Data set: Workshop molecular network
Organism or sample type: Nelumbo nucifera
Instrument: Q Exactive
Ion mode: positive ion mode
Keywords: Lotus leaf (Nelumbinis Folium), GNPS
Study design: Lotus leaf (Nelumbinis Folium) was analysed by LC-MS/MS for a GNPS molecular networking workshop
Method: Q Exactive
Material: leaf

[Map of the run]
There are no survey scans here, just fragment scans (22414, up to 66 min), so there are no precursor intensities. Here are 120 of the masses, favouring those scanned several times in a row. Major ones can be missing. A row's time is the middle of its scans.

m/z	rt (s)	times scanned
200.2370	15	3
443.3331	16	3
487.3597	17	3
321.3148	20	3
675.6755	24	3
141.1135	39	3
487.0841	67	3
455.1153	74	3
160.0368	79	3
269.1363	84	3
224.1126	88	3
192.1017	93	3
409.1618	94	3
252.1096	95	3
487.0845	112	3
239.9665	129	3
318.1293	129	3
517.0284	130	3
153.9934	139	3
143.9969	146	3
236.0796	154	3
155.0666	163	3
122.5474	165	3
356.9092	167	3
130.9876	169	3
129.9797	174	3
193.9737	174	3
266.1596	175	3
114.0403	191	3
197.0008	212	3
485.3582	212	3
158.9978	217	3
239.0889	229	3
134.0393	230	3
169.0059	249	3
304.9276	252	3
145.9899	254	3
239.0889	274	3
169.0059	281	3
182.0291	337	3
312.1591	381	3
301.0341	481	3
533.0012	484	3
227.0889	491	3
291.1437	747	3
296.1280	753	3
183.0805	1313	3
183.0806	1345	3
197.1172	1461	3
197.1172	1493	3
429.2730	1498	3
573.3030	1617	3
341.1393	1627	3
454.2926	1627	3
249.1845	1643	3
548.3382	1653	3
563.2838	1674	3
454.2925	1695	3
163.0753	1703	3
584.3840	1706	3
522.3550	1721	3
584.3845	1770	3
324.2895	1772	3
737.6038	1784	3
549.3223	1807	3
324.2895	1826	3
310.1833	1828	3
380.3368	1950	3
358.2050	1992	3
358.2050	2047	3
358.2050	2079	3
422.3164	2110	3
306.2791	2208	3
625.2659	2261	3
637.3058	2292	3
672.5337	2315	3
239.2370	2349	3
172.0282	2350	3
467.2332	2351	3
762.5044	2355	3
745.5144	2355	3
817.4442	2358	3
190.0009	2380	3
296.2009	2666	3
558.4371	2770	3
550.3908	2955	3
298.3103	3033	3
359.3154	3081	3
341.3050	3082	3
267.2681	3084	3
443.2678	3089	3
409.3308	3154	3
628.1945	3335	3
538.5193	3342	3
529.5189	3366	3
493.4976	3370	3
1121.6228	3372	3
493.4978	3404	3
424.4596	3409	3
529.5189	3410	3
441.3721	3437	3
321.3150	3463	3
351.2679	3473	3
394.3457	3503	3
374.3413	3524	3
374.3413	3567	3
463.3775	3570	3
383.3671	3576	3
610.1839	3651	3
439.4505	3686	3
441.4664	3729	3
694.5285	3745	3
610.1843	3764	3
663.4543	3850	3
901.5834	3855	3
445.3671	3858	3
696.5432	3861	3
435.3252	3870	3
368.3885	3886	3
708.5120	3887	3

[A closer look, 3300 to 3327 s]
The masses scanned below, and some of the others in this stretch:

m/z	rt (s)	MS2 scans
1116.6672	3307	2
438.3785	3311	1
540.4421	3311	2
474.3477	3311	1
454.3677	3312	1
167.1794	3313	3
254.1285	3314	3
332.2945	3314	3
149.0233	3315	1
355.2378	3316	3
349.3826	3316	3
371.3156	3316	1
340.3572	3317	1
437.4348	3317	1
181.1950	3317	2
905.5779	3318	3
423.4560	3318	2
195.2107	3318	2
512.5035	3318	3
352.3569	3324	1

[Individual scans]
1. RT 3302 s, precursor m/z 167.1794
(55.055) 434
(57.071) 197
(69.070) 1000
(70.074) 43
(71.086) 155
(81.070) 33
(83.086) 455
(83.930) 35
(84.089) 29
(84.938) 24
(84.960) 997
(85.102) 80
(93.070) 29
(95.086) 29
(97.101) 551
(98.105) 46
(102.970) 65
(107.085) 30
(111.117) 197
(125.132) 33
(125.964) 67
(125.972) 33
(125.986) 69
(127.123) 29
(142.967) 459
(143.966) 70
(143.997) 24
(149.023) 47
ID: The ion is C12H23+.
Peak formulas, by exact mass: 55.055 = C4H7+ | 57.071 = C4H9+ | 69.070 = C5H9+ | 71.086 = C5H11+ | 83.086 = C6H11+ | 85.102 = C6H13+ | 97.101 = C7H13+ | 111.117 = C8H15+

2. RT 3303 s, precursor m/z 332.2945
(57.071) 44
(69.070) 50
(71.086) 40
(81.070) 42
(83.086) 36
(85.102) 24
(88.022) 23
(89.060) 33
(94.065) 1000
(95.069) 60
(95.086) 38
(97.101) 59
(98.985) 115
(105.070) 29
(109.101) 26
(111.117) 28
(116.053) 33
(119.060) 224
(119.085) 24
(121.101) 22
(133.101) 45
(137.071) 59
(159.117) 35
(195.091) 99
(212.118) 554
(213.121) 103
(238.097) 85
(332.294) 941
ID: [M+H]+ of C22H37NO; a weak lead is N-phenylhexadecanamide, CCCCCCCCCCCCCCCC(=O)Nc1ccccc1 or something close to it.
Peak formulas, by exact mass: 57.071 = C4H9+ | 69.070 = C5H9+ | 81.070 = C6H9+ | 94.065 = C6H8N+ | 97.101 = C7H13+ | 133.101 = C10H13+ | 332.294 = precursor

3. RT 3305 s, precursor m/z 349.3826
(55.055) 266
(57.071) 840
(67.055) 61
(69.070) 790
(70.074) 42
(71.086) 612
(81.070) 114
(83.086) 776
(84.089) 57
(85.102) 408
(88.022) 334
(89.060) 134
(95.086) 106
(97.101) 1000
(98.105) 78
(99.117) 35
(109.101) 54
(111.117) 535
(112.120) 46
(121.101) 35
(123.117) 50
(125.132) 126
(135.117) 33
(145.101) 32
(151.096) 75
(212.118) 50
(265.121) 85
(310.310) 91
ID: Ion formula probably C25H49+.
Peak formulas, by exact mass: 55.055 = C4H7+ | 57.071 = C4H9+ | 67.055 = C5H7+ | 69.070 = C5H9+ | 71.086 = C5H11+ | 81.070 = C6H9+ | 83.086 = C6H11+ | 85.102 = C6H13+ | 95.086 = C7H11+ | 97.101 = C7H13+ | 109.101 = C8H13+ | 111.117 = C8H15+ | 123.117 = C9H15+ | 125.132 = C9H17+

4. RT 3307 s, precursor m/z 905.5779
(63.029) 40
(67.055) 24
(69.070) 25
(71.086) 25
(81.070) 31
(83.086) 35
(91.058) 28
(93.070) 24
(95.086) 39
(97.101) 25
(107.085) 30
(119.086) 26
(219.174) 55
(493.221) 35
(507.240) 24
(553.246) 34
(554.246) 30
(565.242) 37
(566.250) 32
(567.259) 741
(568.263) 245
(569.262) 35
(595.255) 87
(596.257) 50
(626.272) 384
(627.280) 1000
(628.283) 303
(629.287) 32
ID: Ion formula probably C55H77N4O7+.

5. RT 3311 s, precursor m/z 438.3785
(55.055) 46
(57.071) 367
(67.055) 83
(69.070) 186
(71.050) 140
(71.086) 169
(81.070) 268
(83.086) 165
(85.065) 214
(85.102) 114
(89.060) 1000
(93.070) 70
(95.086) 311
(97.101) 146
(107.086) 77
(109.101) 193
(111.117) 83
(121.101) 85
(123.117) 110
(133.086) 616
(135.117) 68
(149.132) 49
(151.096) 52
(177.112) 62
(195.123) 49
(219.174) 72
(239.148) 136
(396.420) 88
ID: Fragments with one fitting formula: 135.117 C10H15+, 133.086 C6H13O3+, 123.117 C9H15+, 121.101 C9H13+, 111.117 C8H15+, 109.101 C8H13+, 107.086 C8H11+, 97.101 C7H13+, 95.086 C7H11+, 93.070 C7H9+, 89.060 C4H9O2+, 85.102 C6H13+, 85.065 C5H9O+, 83.086 C6H11+, 81.070 C6H9+, 71.086 C5H11+, 71.050 C4H7O+, 67.055 C5H7+. No confident formula. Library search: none.

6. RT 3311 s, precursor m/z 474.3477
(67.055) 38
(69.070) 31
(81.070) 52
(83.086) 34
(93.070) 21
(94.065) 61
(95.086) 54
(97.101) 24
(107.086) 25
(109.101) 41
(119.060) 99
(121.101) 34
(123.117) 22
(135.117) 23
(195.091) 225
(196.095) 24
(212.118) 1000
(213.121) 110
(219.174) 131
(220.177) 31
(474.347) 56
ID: Fragments with one fitting formula: 119.060 C7H7N2+, 95.086 C7H11+, 94.065 C6H8N+, 81.070 C6H9+. No confident formula. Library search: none.

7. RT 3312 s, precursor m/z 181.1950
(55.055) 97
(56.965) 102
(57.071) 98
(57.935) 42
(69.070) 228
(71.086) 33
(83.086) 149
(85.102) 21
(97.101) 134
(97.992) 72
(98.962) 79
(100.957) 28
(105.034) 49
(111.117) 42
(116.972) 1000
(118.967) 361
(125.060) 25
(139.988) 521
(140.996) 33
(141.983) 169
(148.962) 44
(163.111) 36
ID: Fragments with one fitting formula: 97.101 C7H13+, 83.086 C6H11+. No confident formula. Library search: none.

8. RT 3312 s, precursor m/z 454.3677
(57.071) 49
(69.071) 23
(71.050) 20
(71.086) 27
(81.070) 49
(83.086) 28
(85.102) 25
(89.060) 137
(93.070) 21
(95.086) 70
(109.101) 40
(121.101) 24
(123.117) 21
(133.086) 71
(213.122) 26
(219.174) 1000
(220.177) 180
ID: Ion formula probably C30H48NO2+.
Peak formulas, by exact mass: 57.071 = C4H9+ | 81.070 = C6H9+ | 95.086 = C7H11+ | 109.101 = C8H13+ | 219.174 = C15H23O+

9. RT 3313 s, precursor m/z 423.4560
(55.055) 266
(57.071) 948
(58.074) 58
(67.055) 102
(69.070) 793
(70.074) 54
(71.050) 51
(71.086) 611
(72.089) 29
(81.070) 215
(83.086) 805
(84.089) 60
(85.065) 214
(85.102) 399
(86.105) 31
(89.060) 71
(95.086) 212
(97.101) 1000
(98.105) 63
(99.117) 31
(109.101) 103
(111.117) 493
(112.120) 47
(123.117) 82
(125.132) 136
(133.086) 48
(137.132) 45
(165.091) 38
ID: Ion C29H59O+, likely [M+H]+ of C29H58O; structure open.
Peak formulas, by exact mass: 55.055 = C4H7+ | 57.071 = C4H9+ | 67.055 = C5H7+ | 69.070 = C5H9+ | 71.050 = C4H7O+ | 71.086 = C5H11+ | 81.070 = C6H9+ | 83.086 = C6H11+ | 85.065 = C5H9O+ | 85.102 = C6H13+ | 95.086 = C7H11+ | 97.101 = C7H13+ | 109.101 = C8H13+ | 111.117 = C8H15+ | 123.117 = C9H15+ | 125.132 = C9H17+ | 137.132 = C10H17+

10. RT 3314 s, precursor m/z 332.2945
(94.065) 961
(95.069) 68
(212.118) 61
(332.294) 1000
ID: [M+H]+ of C22H37NO; a weak lead is N-phenylhexadecanamide, CCCCCCCCCCCCCCCC(=O)Nc1ccccc1 or something close to it.
Peak formulas, by exact mass: 94.065 = C6H8N+ | 332.294 = precursor

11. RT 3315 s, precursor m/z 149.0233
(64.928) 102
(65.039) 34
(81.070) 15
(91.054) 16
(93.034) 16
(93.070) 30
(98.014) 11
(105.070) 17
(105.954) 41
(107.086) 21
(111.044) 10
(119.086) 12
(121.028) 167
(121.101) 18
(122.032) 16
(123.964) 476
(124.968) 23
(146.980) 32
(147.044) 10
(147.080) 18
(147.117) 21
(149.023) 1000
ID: Ion formula probably C8H5O3+.

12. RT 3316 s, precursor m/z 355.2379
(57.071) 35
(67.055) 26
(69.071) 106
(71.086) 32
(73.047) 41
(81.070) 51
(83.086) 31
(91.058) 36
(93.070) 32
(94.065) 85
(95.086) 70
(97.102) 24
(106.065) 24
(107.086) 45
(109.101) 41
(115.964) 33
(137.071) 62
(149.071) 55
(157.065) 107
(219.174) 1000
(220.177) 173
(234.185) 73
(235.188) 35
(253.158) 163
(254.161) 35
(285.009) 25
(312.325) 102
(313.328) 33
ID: Ion C22H31N2O2+, likely [M+H]+ of C22H30N2O2; structure open. Likely class: Benzene and substituted derivatives. A better scan would help confirm this.
Peak formulas, by exact mass: 69.071 = C5H9+ | 81.070 = C6H9+ | 94.065 = C6H8N+ | 95.086 = C7H11+ | 107.086 = C8H11+ | 109.101 = C8H13+ | 137.071 = C7H9N2O+ | 149.071 = C8H9N2O+ | 157.065 = C11H9O+ | 219.174 = C15H23O+ | 234.185 = C15H24NO+ | 253.158 = C18H21O+
Chance of each structure for C22H30N2O2 [M+H]+: 1-[(3,5-ditert-butyl-4-hydroxyphenyl)methyl]-3-phenylurea, CC(C)(C)c1cc(CNC(=O)Nc2ccccc2)cc(C(C)(C)C)c1O 0.26 | other 0.74

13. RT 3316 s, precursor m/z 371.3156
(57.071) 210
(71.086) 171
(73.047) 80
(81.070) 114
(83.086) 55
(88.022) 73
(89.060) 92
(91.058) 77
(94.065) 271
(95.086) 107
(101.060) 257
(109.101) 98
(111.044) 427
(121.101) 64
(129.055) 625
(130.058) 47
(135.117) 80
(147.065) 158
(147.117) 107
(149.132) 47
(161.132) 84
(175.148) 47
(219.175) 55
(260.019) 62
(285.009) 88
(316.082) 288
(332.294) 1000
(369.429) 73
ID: The ion is C22H43O4+.
Peak formulas, by exact mass: 57.071 = C4H9+ | 71.086 = C5H11+ | 81.070 = C6H9+ | 83.086 = C6H11+ | 95.086 = C7H11+ | 101.060 = C5H9O2+ | 109.101 = C8H13+ | 111.044 = C6H7O2+ | 121.101 = C9H13+ | 129.055 = C6H9O3+ | 135.117 = C10H15+ | 147.065 = C6H11O4+ | 147.117 = C11H15+ | 149.132 = C11H17+ | 161.132 = C12H17+ | 175.148 = C13H19+

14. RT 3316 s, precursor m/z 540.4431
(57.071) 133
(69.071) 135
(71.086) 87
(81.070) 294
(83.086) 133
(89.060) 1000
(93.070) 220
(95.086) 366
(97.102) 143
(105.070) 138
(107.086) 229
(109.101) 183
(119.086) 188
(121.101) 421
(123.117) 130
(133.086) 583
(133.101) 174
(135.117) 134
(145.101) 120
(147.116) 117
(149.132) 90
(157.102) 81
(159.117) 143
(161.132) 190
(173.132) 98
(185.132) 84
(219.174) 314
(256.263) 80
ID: Fragments with one fitting formula: 173.132 C13H17+, 161.132 C12H17+, 159.117 C12H15+, 157.102 C12H13+, 145.101 C11H13+, 135.117 C10H15+, 133.101 C10H13+, 133.086 C6H13O3+, 123.117 C9H15+, 121.101 C9H13+, 119.086 C9H11+, 109.101 C8H13+, 107.086 C8H11+, 105.070 C8H9+, 97.102 C7H13+, 95.086 C7H11+, 93.070 C7H9+, 89.060 C4H9O2+, 83.086 C6H11+, 81.070 C6H9+, 71.086 C5H11+. No confident formula. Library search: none.

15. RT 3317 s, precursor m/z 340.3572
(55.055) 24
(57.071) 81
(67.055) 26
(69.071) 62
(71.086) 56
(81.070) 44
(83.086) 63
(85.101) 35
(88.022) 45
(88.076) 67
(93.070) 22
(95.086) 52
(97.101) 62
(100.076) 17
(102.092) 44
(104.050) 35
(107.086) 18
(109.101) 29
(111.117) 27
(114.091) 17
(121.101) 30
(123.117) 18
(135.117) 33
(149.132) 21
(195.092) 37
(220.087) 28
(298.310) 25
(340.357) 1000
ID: Ion C22H46NO+, likely [M+H]+ of C22H45NO; structure open.
Peak formulas, by exact mass: 55.055 = C4H7+ | 57.071 = C4H9+ | 67.055 = C5H7+ | 69.071 = C5H9+ | 71.086 = C5H11+ | 81.070 = C6H9+ | 83.086 = C6H11+ | 85.101 = C6H13+ | 88.076 = C4H10NO+ | 93.070 = C7H9+ | 95.086 = C7H11+ | 97.101 = C7H13+ | 100.076 = C5H10NO+ | 102.092 = C5H12NO+ | 107.086 = C8H11+ | 109.101 = C8H13+ | 111.117 = C8H15+ | 114.091 = C6H12NO+ | 121.101 = C9H13+ | 123.117 = C9H15+ | 135.117 = C10H15+ | 149.132 = C11H17+ | 340.357 = precursor
Chance of each structure for C22H45NO [M+H]+: Docosanamide, CCCCCCCCCCCCCCCCCCCCCC(N)=O 0.12 | other 0.88

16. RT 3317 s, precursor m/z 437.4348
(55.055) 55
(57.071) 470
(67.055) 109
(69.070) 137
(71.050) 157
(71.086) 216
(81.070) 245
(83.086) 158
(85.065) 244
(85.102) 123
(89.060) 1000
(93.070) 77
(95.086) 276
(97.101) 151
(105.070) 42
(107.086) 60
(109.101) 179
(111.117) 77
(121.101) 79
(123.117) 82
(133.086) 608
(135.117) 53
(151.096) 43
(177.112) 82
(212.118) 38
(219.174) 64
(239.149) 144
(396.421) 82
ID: Fragments with one fitting formula: 135.117 C10H15+, 133.086 C6H13O3+, 123.117 C9H15+, 121.101 C9H13+, 111.117 C8H15+, 109.101 C8H13+, 107.086 C8H11+, 97.101 C7H13+, 95.086 C7H11+, 93.070 C7H9+, 89.060 C4H9O2+, 85.102 C6H13+, 85.065 C5H9O+, 83.086 C6H11+, 81.070 C6H9+, 71.050 C4H7O+. No confident formula. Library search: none.

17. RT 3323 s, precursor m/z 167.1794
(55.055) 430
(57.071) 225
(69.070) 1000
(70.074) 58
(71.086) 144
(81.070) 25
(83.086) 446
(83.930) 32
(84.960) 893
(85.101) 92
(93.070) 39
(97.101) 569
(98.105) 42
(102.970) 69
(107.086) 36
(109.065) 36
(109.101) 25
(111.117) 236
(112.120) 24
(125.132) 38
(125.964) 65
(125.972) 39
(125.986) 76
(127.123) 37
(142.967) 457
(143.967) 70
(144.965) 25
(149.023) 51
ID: The ion is C12H23+.
Peak formulas, by exact mass: 55.055 = C4H7+ | 57.071 = C4H9+ | 69.070 = C5H9+ | 71.086 = C5H11+ | 83.086 = C6H11+ | 85.101 = C6H13+ | 97.101 = C7H13+ | 111.117 = C8H15+

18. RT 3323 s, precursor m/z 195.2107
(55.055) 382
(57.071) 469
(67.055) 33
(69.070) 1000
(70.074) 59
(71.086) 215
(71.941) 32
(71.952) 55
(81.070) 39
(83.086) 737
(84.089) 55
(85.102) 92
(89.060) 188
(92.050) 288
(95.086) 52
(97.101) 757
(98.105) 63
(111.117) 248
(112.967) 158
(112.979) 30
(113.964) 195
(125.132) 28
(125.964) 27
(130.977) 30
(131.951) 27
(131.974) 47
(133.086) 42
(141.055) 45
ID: The ion is C14H27+.
Peak formulas, by exact mass: 55.055 = C4H7+ | 57.071 = C4H9+ | 69.070 = C5H9+ | 71.086 = C5H11+ | 83.086 = C6H11+ | 85.102 = C6H13+ | 95.086 = C7H11+ | 97.101 = C7H13+ | 111.117 = C8H15+

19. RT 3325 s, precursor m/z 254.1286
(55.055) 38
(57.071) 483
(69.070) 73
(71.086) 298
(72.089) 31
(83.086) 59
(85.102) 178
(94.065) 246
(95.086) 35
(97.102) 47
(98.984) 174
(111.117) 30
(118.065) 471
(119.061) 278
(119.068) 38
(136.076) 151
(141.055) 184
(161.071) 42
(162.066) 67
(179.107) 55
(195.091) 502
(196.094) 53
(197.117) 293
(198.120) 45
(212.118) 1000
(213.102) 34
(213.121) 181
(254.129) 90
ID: Ion C15H16N3O+, likely [M+H]+ of C15H15N3O; structure open.
Peak formulas, by exact mass: 57.071 = C4H9+ | 69.070 = C5H9+ | 71.086 = C5H11+ | 83.086 = C6H11+ | 94.065 = C6H8N+ | 118.065 = C8H8N+ | 119.061 = C7H7N2+ | 136.076 = C8H10NO+ | 161.071 = C9H9N2O+ | 162.066 = C8H8N3O+ | 195.091 = C13H11N2+ | 212.118 = C13H14N3+ | 254.129 = precursor
Chance of each structure for C15H15N3O [M+H]+: N-(N,N'-diphenylcarbamimidoyl)acetamide, CC(=O)NC(=Nc1ccccc1)Nc1ccccc1 0.13 | CC(=O)N(C(N)=Nc1ccccc1)c1ccccc1 (in silico) 0.04 | other 0.83

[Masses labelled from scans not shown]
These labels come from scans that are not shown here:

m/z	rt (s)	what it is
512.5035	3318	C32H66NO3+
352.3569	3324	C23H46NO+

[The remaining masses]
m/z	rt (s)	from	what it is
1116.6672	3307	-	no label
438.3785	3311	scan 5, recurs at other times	no label (perhaps background, or a peak's tail)
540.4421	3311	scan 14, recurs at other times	no label (perhaps background, or a peak's tail)
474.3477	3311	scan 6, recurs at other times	no label (perhaps background, or a peak's tail)
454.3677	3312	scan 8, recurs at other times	tentatively C30H48NO2+ (perhaps background, or a peak's tail)
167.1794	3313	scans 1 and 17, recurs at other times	C12H23+ (perhaps background, or a peak's tail)
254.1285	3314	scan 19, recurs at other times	probably C15H15N3O [M+H]+ (perhaps background, or a peak's tail)
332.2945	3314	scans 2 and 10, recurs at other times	tentatively N-phenylhexadecanamide or an isomer, C22H37NO [M+H]+, usually a lab contaminant (perhaps background, or a peak's tail)
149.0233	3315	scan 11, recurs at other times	tentatively C8H5O3+ (perhaps background, or a peak's tail)
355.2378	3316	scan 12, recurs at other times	probably C22H30N2O2 [M+H]+ (perhaps background, or a peak's tail)
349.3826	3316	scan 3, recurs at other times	tentatively C25H49+ (perhaps background, or a peak's tail)
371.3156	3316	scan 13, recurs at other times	C22H43O4+ (perhaps background, or a peak's tail)
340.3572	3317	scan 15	probably C22H45NO [M+H]+
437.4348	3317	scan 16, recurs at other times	no label (perhaps background, or a peak's tail)
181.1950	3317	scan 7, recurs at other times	no label (perhaps background, or a peak's tail)
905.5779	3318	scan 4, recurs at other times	tentatively C55H77N4O7+ (perhaps background, or a peak's tail)
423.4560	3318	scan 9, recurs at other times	probably C29H58O [M+H]+ (perhaps background, or a peak's tail)
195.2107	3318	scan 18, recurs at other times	C14H27+ (perhaps background, or a peak's tail)